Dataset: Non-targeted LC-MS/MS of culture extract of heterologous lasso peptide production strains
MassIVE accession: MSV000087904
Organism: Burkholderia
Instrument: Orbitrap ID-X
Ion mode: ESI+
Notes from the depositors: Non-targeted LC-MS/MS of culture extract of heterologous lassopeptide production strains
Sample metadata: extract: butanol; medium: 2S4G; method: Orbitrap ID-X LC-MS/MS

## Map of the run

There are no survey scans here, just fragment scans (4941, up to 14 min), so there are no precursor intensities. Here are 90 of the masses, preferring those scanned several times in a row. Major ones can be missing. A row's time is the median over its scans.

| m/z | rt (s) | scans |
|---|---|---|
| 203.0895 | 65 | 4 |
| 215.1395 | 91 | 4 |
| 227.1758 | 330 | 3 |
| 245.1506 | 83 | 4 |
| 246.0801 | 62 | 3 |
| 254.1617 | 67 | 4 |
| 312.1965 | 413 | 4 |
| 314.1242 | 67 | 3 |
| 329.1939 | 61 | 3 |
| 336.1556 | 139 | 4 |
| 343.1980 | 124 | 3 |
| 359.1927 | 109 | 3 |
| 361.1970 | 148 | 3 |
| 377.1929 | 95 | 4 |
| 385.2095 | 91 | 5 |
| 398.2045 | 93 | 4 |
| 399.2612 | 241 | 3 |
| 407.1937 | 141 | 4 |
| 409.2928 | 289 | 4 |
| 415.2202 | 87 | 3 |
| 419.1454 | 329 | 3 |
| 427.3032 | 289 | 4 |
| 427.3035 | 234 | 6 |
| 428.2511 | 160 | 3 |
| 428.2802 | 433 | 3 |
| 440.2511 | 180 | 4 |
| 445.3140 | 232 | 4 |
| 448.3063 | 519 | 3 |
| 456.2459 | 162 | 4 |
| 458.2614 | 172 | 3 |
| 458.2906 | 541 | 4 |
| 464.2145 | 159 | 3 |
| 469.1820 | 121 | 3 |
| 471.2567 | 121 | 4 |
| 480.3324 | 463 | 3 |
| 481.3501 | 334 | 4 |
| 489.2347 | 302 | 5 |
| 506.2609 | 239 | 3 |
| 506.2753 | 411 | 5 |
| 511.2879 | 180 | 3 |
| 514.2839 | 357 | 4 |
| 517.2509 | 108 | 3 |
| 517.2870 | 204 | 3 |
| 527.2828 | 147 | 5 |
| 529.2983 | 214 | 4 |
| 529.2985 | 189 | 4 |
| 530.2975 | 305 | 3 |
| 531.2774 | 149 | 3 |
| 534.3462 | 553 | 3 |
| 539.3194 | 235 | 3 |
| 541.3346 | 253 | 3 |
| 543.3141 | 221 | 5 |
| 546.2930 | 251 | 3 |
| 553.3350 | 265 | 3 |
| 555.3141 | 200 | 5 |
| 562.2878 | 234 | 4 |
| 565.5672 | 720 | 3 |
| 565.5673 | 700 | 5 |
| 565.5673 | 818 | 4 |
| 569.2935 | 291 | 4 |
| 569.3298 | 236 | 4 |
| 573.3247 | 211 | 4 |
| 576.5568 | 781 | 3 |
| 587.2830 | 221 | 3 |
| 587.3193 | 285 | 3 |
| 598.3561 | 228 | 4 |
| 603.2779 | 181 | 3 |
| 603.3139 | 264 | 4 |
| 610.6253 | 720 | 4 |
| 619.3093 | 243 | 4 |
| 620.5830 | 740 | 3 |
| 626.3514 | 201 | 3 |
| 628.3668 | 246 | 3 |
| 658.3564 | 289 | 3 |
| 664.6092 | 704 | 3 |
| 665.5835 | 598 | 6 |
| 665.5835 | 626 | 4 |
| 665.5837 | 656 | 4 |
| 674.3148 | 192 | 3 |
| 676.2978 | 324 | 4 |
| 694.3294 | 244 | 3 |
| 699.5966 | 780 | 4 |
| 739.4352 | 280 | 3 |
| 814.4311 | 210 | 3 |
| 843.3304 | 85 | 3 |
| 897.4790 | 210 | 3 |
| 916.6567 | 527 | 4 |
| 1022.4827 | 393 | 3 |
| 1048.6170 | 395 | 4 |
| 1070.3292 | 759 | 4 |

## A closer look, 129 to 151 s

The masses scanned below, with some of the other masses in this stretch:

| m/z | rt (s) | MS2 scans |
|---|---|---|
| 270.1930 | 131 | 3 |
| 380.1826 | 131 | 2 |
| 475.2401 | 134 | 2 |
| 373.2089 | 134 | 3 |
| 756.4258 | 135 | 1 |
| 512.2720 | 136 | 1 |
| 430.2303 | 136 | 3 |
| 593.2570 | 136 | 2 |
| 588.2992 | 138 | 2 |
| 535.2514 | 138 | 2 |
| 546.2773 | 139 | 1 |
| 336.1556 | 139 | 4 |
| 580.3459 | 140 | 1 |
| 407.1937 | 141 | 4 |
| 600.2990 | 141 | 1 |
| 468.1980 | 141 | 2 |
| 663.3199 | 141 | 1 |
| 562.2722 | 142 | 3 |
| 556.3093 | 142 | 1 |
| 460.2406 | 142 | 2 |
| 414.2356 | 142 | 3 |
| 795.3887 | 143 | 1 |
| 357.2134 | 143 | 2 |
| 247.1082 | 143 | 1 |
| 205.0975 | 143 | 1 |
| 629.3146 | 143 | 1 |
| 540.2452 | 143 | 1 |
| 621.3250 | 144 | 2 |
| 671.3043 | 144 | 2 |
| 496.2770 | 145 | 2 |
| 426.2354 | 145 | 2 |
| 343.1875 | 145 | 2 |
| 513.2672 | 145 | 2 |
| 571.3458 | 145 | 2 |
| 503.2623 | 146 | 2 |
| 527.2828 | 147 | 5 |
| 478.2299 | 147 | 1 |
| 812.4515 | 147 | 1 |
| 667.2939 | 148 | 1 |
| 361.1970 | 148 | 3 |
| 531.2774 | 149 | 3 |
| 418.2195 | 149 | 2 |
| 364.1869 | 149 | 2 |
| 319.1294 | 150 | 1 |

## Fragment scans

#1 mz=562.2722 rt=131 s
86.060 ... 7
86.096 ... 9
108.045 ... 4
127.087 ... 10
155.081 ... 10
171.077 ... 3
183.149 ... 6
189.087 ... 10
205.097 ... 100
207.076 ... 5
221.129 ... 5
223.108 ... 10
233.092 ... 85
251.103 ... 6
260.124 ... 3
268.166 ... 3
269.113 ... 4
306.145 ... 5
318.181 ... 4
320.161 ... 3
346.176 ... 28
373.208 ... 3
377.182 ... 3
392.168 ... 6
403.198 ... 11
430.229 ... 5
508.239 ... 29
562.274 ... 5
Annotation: By mass alone: 155.081 C7H11N2O2+, 127.087 C6H11N2O+, 86.096 C5H12N+, 86.060 C4H8NO+. No confident formula. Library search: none.

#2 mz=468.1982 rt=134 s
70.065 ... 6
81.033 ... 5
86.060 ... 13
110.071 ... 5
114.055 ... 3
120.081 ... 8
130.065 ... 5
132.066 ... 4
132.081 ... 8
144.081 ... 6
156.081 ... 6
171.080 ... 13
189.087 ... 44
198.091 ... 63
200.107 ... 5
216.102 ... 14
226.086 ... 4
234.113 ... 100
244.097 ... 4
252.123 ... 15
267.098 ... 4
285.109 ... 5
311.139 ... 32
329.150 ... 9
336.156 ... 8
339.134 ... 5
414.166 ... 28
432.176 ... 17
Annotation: C21H30N3O9+; most likely C21H29N3O9 as [M+H]+. No structure assigned.
Fragment ions: 70.065 = C4H8N+; 81.033 = C5H5O+; 86.060 = C4H8NO+; 110.071 = C5H8N3+; 120.081 = C8H10N+; 130.065 = C9H8N+; 132.081 = C9H10N+; 144.081 = C10H10N+; 156.081 = C11H10N+; 171.080 = C12H11O+; 189.087 = C7H13N2O4+; 198.091 = C13H12NO+; 200.107 = C13H14NO+; 216.102 = C13H14NO2+; 234.113 = C13H16NO3+; 252.123 = C13H18NO4+; 267.098 = C12H15N2O5+; 285.109 = C12H17N2O6+; 311.139 = C18H19N2O3+; 329.150 = C18H21N2O4+; 336.156 = C16H22N3O5+; 339.134 = C19H19N2O4+; 414.166 = C21H24N3O6+ (3 H2O lost); 432.176 = C21H26N3O7+ (2 H2O lost)

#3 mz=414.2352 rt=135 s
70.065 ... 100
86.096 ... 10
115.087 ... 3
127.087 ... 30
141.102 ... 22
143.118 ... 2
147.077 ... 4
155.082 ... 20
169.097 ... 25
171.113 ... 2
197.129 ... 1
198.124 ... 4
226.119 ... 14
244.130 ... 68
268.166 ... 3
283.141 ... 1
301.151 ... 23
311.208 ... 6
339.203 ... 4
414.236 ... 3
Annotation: C18H32N5O6+; most likely C18H31N5O6 as [M+H]+. No structure assigned.
Fragment ions: 70.065 = C4H8N+; 86.096 = C5H12N+; 127.087 = C6H11N2O+; 141.102 = C7H13N2O+; 155.082 = C7H11N2O2+; 169.097 = C8H13N2O2+; 226.119 = C10H16N3O3+; 244.130 = C10H18N3O4+; 301.151 = C12H21N4O5+; 311.208 = C15H27N4O3+; 414.236 = precursor
Possible structures for C18H31N5O6 [M+H]+ (probability): 22% CCC(C)C(N)C(=O)NCC(=O)N1CCCC1C(=O)NC(C)C(=O)NCC(=O)O (in silico); 78% other

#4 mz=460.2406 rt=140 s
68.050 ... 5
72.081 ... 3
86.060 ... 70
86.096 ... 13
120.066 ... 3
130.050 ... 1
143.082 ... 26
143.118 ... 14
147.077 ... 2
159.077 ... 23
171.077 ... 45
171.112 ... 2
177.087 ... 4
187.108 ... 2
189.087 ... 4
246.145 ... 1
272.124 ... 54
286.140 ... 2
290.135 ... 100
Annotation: C19H34N5O8+; most likely C19H33N5O8 as [M+H]+. No structure assigned. Likely class: Carboxylic acids and derivatives.
Fragment ions: 68.050 = C4H6N+; 86.060 = C4H8NO+; 86.096 = C5H12N+; 143.082 = C6H11N2O2+; 143.118 = C7H15N2O+; 159.077 = C6H11N2O3+; 171.077 = C7H11N2O3+; 177.087 = C6H13N2O4+; 272.124 = C11H18N3O5+; 290.135 = C11H20N3O6+

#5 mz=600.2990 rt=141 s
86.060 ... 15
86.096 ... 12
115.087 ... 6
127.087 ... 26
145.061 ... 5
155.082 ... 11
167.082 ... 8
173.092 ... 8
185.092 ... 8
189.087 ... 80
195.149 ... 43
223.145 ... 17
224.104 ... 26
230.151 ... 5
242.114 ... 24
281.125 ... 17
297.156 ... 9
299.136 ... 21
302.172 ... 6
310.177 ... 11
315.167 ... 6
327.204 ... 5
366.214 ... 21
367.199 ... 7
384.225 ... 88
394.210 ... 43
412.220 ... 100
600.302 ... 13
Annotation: C25H42N7O10+; most likely C25H41N7O10 as [M+H]+. No structure assigned. A better scan would help confirm this.
Fragment ions: 86.060 = C4H8NO+; 86.096 = C5H12N+; 115.087 = C5H11N2O+; 127.087 = C6H11N2O+; 145.061 = C5H9N2O3+; 155.082 = C7H11N2O2+; 167.082 = C8H11N2O2+; 173.092 = C7H13N2O3+; 185.092 = C8H13N2O3+; 189.087 = C7H13N2O4+; 195.149 = C11H19N2O+; 223.145 = C12H19N2O2+; 224.104 = C10H14N3O3+; 230.151 = C10H20N3O3+; 281.125 = C12H17N4O4+; 297.156 = C13H21N4O4+; 299.136 = C12H19N4O5+; 315.167 = C13H23N4O5+; 327.204 = C15H27N4O4+; 366.214 = C17H28N5O4+; 384.225 = C17H30N5O5+; 394.210 = C18H28N5O5+; 412.220 = C18H30N5O6+; 600.302 = precursor

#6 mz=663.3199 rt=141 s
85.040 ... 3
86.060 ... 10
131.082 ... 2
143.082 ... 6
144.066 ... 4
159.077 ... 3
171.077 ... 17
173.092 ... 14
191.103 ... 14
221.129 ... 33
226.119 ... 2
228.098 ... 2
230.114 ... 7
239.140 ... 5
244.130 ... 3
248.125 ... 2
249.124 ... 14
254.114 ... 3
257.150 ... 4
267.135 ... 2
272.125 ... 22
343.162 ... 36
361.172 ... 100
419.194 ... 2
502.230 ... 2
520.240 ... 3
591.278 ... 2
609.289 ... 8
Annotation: Candidate ion formulas, none certain: C27H47N6O13+, score 0.58. If right, neutral C27H46N6O13, [M+H]+. If C27H47N6O13+: peaks explained: 609.289 C27H41N6O10+, 361.172 C14H25N4O7+, 343.162 C14H23N4O6+, 272.125 C11H18N3O5+, 249.124 C13H17N2O3+, 239.140 C12H19N2O3+, 230.114 C9H16N3O4+, 221.129 C12H17N2O2+, 191.103 C7H15N2O4+, 173.092 C7H13N2O3+, 171.077 C7H11N2O3+, 143.082 C6H11N2O2+, 86.060 C4H8NO+. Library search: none.

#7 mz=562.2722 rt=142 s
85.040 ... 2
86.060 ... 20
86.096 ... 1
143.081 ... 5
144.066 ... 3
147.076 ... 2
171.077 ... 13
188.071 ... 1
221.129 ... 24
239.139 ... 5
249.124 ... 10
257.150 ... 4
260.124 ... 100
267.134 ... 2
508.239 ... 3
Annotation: Ion formula probably C23H40N5O11+. A better scan would help confirm this.
Fragment ions: 86.060 = C4H8NO+; 143.081 = C6H11N2O2+; 171.077 = C7H11N2O3+; 221.129 = C12H17N2O2+; 239.139 = C12H19N2O3+; 249.124 = C13H17N2O3+; 260.124 = C10H18N3O5+

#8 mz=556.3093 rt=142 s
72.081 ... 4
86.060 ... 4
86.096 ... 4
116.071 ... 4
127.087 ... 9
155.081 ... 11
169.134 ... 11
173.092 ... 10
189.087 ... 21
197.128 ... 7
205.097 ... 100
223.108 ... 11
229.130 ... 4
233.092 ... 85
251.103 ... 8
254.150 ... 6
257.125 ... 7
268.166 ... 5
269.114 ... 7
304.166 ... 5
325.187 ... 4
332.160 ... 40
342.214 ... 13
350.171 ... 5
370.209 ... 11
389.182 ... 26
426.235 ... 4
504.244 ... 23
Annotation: C24H42N7O8+; most likely C24H41N7O8 as [M+H]+. No structure assigned. A better scan would help confirm this.
Fragment ions: 72.081 = C4H10N+; 86.060 = C4H8NO+; 86.096 = C5H12N+; 116.071 = C5H10NO2+; 127.087 = C6H11N2O+; 155.081 = C7H11N2O2+; 169.134 = C9H17N2O+; 173.092 = C7H13N2O3+; 189.087 = C7H13N2O4+; 197.128 = C10H17N2O2+; 205.097 = C11H13N2O2+; 223.108 = C11H15N2O3+; 233.092 = C12H13N2O3+; 251.103 = C12H15N2O4+; 254.150 = C12H20N3O3+; 257.125 = C10H17N4O4+; 268.166 = C13H22N3O3+; 269.114 = C12H17N2O5+; 304.166 = C16H22N3O3+; 332.160 = C17H22N3O4+; 350.171 = C17H24N3O5+; 370.209 = C16H28N5O5+; 426.235 = C19H32N5O6+

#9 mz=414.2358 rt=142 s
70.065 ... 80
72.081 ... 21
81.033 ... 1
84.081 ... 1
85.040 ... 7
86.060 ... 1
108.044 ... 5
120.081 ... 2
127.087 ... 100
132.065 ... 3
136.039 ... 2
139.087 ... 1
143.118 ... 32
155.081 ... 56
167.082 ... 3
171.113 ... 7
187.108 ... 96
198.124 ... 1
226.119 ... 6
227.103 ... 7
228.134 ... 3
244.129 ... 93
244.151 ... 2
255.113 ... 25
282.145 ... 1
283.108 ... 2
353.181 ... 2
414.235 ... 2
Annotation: [M+H]+ of C18H31N5O6; a weak lead is CC(N)C(=O)NC(C(=O)NCC(=O)N1CCCC1C(=O)NC(C)C(=O)O)C(C)C or something close to it.
Fragment ions: 70.065 = C4H8N+; 72.081 = C4H10N+; 85.040 = C3H5N2O+; 108.044 = C6H6NO+; 127.087 = C6H11N2O+; 143.118 = C7H15N2O+; 155.081 = C7H11N2O2+; 171.113 = C8H15N2O2+; 187.108 = C8H15N2O3+; 226.119 = C10H16N3O3+; 227.103 = C10H15N2O4+; 244.129 = C10H18N3O4+; 255.113 = C15H15N2O2+; 414.235 = precursor
Possible structures for C18H31N5O6 [M+H]+ (probability): 39% CC(N)C(=O)NC(C(=O)NCC(=O)N1CCCC1C(=O)NC(C)C(=O)O)C(C)C; 3% CC(NC(=O)C1CCCN1C(=O)CNC(=O)C(C)NC(=O)C(N)C(C)C)C(=O)O (in silico); 58% other

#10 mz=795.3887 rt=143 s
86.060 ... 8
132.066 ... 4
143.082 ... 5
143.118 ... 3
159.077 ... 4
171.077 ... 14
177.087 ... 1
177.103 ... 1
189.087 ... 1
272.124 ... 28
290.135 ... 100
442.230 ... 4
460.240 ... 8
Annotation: By mass alone: 171.077 C7H11N2O3+, 143.082 C6H11N2O2+, 86.060 C4H8NO+. No confident formula. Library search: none.

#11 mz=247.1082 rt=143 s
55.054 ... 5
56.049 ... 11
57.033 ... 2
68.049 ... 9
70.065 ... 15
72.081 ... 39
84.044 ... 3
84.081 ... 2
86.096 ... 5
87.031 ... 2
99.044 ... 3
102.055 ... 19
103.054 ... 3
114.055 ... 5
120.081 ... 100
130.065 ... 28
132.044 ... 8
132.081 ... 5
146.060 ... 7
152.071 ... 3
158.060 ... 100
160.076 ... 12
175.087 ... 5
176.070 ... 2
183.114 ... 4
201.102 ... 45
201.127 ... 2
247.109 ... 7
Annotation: C13H15N2O3+; most likely C13H14N2O3 as [M+H]+. No structure assigned.
Fragment ions: 55.054 = C4H7+; 56.049 = C3H6N+; 68.049 = C4H6N+; 70.065 = C4H8N+; 72.081 = C4H10N+; 102.055 = C4H8NO2+; 114.055 = C5H8NO2+; 120.081 = C8H10N+; 130.065 = C9H8N+; 132.044 = C8H6NO+; 132.081 = C9H10N+; 146.060 = C9H8NO+; 158.060 = C10H8NO+ (C3H7NO2 lost); 160.076 = C10H10NO+ (C3H5NO2 lost); 175.087 = C10H11N2O+ (C3H4O2 lost); 201.102 = C12H13N2O+ (CH2O2 lost); 247.109 = precursor
Possible structures for C13H14N2O3 [M+H]+ (probability): 15% CC1NC(C(=O)O)CC12C(=O)Nc1ccccc12 (in silico); 85% other

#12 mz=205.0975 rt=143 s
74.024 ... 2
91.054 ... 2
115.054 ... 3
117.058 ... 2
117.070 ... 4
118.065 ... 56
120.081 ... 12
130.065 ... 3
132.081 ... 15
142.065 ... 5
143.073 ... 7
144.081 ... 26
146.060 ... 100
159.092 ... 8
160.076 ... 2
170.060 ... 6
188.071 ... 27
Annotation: The ion is C11H13N2O2+. May be an in-source fragment.
Fragment ions: 118.065 = C8H8N+ (C3H5NO2 lost); 120.081 = C8H10N+ (C3H3NO2 lost); 132.081 = C9H10N+ (C2H3NO2 lost); 142.065 = C10H8N+ (CH5NO2 lost); 144.081 = C10H10N+ (CH3NO2 lost); 146.060 = C9H8NO+ (C2H5NO lost); 159.092 = C10H11N2+ (CH2O2 lost); 170.060 = C11H8NO+ (H2O + NH3 lost); 188.071 = C11H10NO2+ (NH3 lost)

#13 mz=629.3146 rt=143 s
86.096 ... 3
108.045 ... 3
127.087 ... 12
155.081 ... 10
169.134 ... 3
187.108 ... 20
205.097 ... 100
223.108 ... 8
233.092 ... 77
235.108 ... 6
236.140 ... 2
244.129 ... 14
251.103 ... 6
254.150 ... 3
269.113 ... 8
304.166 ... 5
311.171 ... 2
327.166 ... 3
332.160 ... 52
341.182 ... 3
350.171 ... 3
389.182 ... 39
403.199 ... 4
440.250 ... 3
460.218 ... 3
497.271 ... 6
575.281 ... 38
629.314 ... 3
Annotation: Precursor loses 3 H2O to 575.281. By mass alone: 155.081 C7H11N2O2+, 127.087 C6H11N2O+. Candidate ion formulas, none certain: C27H45N6O11+, score 0.43. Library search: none.

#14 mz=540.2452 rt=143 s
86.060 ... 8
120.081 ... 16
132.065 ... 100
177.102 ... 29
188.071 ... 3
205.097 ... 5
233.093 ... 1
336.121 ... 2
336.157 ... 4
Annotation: Ion formula probably C20H39N5O10P+. A better scan would help confirm this.
Fragment ions: 86.060 = C4H8NO+; 120.081 = C8H10N+; 132.065 = C5H10NO3+; 177.102 = C10H13N2O+; 205.097 = C11H13N2O2+

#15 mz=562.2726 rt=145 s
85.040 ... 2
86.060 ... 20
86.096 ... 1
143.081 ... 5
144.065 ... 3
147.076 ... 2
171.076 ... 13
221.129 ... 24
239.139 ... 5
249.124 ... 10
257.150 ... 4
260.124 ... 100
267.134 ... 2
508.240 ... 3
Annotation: The ion is C23H40N5O11+. A better scan would help confirm this.
Fragment ions: 86.060 = C4H8NO+; 143.081 = C6H11N2O2+; 171.076 = C7H11N2O3+; 221.129 = C12H17N2O2+; 239.139 = C12H19N2O3+; 249.124 = C13H17N2O3+; 260.124 = C10H18N3O5+

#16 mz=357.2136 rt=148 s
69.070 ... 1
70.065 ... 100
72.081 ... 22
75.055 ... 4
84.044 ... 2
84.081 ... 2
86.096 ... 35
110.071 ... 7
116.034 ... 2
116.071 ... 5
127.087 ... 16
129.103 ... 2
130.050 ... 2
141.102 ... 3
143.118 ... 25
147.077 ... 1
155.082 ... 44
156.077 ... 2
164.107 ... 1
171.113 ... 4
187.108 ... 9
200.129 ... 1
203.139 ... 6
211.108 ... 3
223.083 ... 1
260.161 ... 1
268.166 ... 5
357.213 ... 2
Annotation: C16H29N4O5+; most likely C16H28N4O5 as [M+H]+. No structure assigned.
Fragment ions: 70.065 = C4H8N+; 72.081 = C4H10N+; 86.096 = C5H12N+; 110.071 = C5H8N3+; 116.071 = C5H10NO2+; 127.087 = C6H11N2O+; 143.118 = C7H15N2O+; 155.082 = C7H11N2O2+; 187.108 = C8H15N2O3+; 203.139 = C9H19N2O3+; 268.166 = C13H22N3O3+ (C3H7NO2 lost); 357.213 = precursor
Possible structures for C16H28N4O5 [M+H]+ (probability): 8% CCC(C)C(NC(=O)CNC(=O)C1CCCN1)C(=O)NC(C)C(=O)O (in silico); 3% CC(C)CC(NC(=O)CNC(=O)C1CCCN1)C(=O)NC(C)C(=O)O (in silico); 89% other

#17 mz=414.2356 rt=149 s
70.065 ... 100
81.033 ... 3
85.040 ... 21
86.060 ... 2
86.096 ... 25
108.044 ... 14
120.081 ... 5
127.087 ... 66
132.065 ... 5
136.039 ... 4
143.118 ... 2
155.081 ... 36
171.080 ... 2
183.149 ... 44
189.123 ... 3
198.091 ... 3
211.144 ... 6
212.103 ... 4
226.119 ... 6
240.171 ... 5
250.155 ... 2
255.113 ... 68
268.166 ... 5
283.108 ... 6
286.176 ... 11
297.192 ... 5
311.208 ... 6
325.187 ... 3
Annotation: C18H32N5O6+; most likely C18H31N5O6 as [M+H]+. No structure assigned.
Fragment ions: 70.065 = C4H8N+; 85.040 = C3H5N2O+; 86.096 = C5H12N+; 108.044 = C6H6NO+; 120.081 = C8H10N+; 127.087 = C6H11N2O+; 132.065 = C5H10NO3+; 136.039 = C7H6NO2+; 155.081 = C7H11N2O2+; 183.149 = C10H19N2O+; 211.144 = C11H19N2O2+; 212.103 = C9H14N3O3+; 226.119 = C10H16N3O3+; 240.171 = C12H22N3O2+; 255.113 = C15H15N2O2+; 268.166 = C13H22N3O3+; 286.176 = C13H24N3O4+; 297.192 = C14H25N4O3+; 311.208 = C15H27N4O3+

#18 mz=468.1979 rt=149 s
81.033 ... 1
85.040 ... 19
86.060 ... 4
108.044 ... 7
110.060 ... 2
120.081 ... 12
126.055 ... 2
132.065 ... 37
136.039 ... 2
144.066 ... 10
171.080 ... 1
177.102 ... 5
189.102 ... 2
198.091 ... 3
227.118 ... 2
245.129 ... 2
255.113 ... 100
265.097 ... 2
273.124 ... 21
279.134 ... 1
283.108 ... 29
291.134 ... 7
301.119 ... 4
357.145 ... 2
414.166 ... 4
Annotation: By mass alone: 144.066 C6H10NO3+, 132.065 C5H10NO3+, 120.081 C8H10N+, 108.044 C6H6NO+, 85.040 C3H5N2O+. No confident formula. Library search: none.

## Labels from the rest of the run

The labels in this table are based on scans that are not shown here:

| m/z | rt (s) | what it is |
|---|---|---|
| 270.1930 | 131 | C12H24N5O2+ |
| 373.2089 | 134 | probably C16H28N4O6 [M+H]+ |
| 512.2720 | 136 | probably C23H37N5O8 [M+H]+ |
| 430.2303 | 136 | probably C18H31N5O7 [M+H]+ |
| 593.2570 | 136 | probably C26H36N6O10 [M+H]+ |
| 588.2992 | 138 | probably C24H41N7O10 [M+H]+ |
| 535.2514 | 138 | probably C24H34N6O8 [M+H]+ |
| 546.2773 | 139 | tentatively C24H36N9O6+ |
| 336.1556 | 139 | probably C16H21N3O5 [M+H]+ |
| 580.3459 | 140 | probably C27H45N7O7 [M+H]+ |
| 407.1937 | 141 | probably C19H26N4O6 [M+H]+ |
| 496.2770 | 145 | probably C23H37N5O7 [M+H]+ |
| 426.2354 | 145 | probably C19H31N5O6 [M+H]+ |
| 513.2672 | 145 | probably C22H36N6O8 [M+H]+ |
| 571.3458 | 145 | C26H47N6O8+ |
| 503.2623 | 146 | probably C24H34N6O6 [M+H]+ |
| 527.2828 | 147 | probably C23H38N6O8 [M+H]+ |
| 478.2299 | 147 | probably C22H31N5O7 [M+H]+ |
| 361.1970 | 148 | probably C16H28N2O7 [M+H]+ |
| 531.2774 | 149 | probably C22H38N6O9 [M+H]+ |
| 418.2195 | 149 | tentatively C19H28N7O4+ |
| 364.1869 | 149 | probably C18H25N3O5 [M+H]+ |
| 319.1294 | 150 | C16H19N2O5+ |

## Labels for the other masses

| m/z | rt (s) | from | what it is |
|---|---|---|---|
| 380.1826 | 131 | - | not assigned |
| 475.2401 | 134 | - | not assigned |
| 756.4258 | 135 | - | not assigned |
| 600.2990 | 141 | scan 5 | probably C25H41N7O10 [M+H]+ |
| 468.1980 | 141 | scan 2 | probably C21H29N3O9 [M+H]+ |
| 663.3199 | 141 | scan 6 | not assigned |
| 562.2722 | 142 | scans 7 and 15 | tentatively C23H40N5O11+ |
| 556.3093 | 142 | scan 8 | probably C24H41N7O8 [M+H]+ |
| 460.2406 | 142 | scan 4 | probably C19H33N5O8 [M+H]+ |
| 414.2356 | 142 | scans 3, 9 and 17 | tentatively CC(N)C(=O)NC(C(=O)NCC(=O)N1CCCC1C(=O)NC(C)C(=O)O)C(C)C or an isomer, C18H31N5O6 [M+H]+ |
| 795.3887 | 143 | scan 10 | not assigned |
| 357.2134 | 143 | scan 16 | probably C16H28N4O5 [M+H]+ |
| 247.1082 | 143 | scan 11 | probably C13H14N2O3 [M+H]+ |
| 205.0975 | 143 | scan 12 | C11H13N2O2+ |
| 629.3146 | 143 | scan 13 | not assigned |
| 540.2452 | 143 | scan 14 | tentatively C20H39N5O10P+ |
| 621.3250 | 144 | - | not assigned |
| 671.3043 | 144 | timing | probably [2M+H]+ of the molecule that gives 336.1556 (C16H21N3O5) |
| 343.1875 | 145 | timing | probably [M+H-H2O]+ of the molecule that gives 361.1970 (C16H28N2O7) |
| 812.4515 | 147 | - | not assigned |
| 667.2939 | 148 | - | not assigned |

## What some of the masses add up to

- At 139 s, 2 masses probably come from one molecule, C16H21N3O5: 336.1556 [M+H]+ and 671.3043 [2M+H]+.
- At 148 s, 2 masses probably come from one molecule, C16H28N2O7: 361.1970 [M+H]+ and 343.1875 [M+H-H2O]+.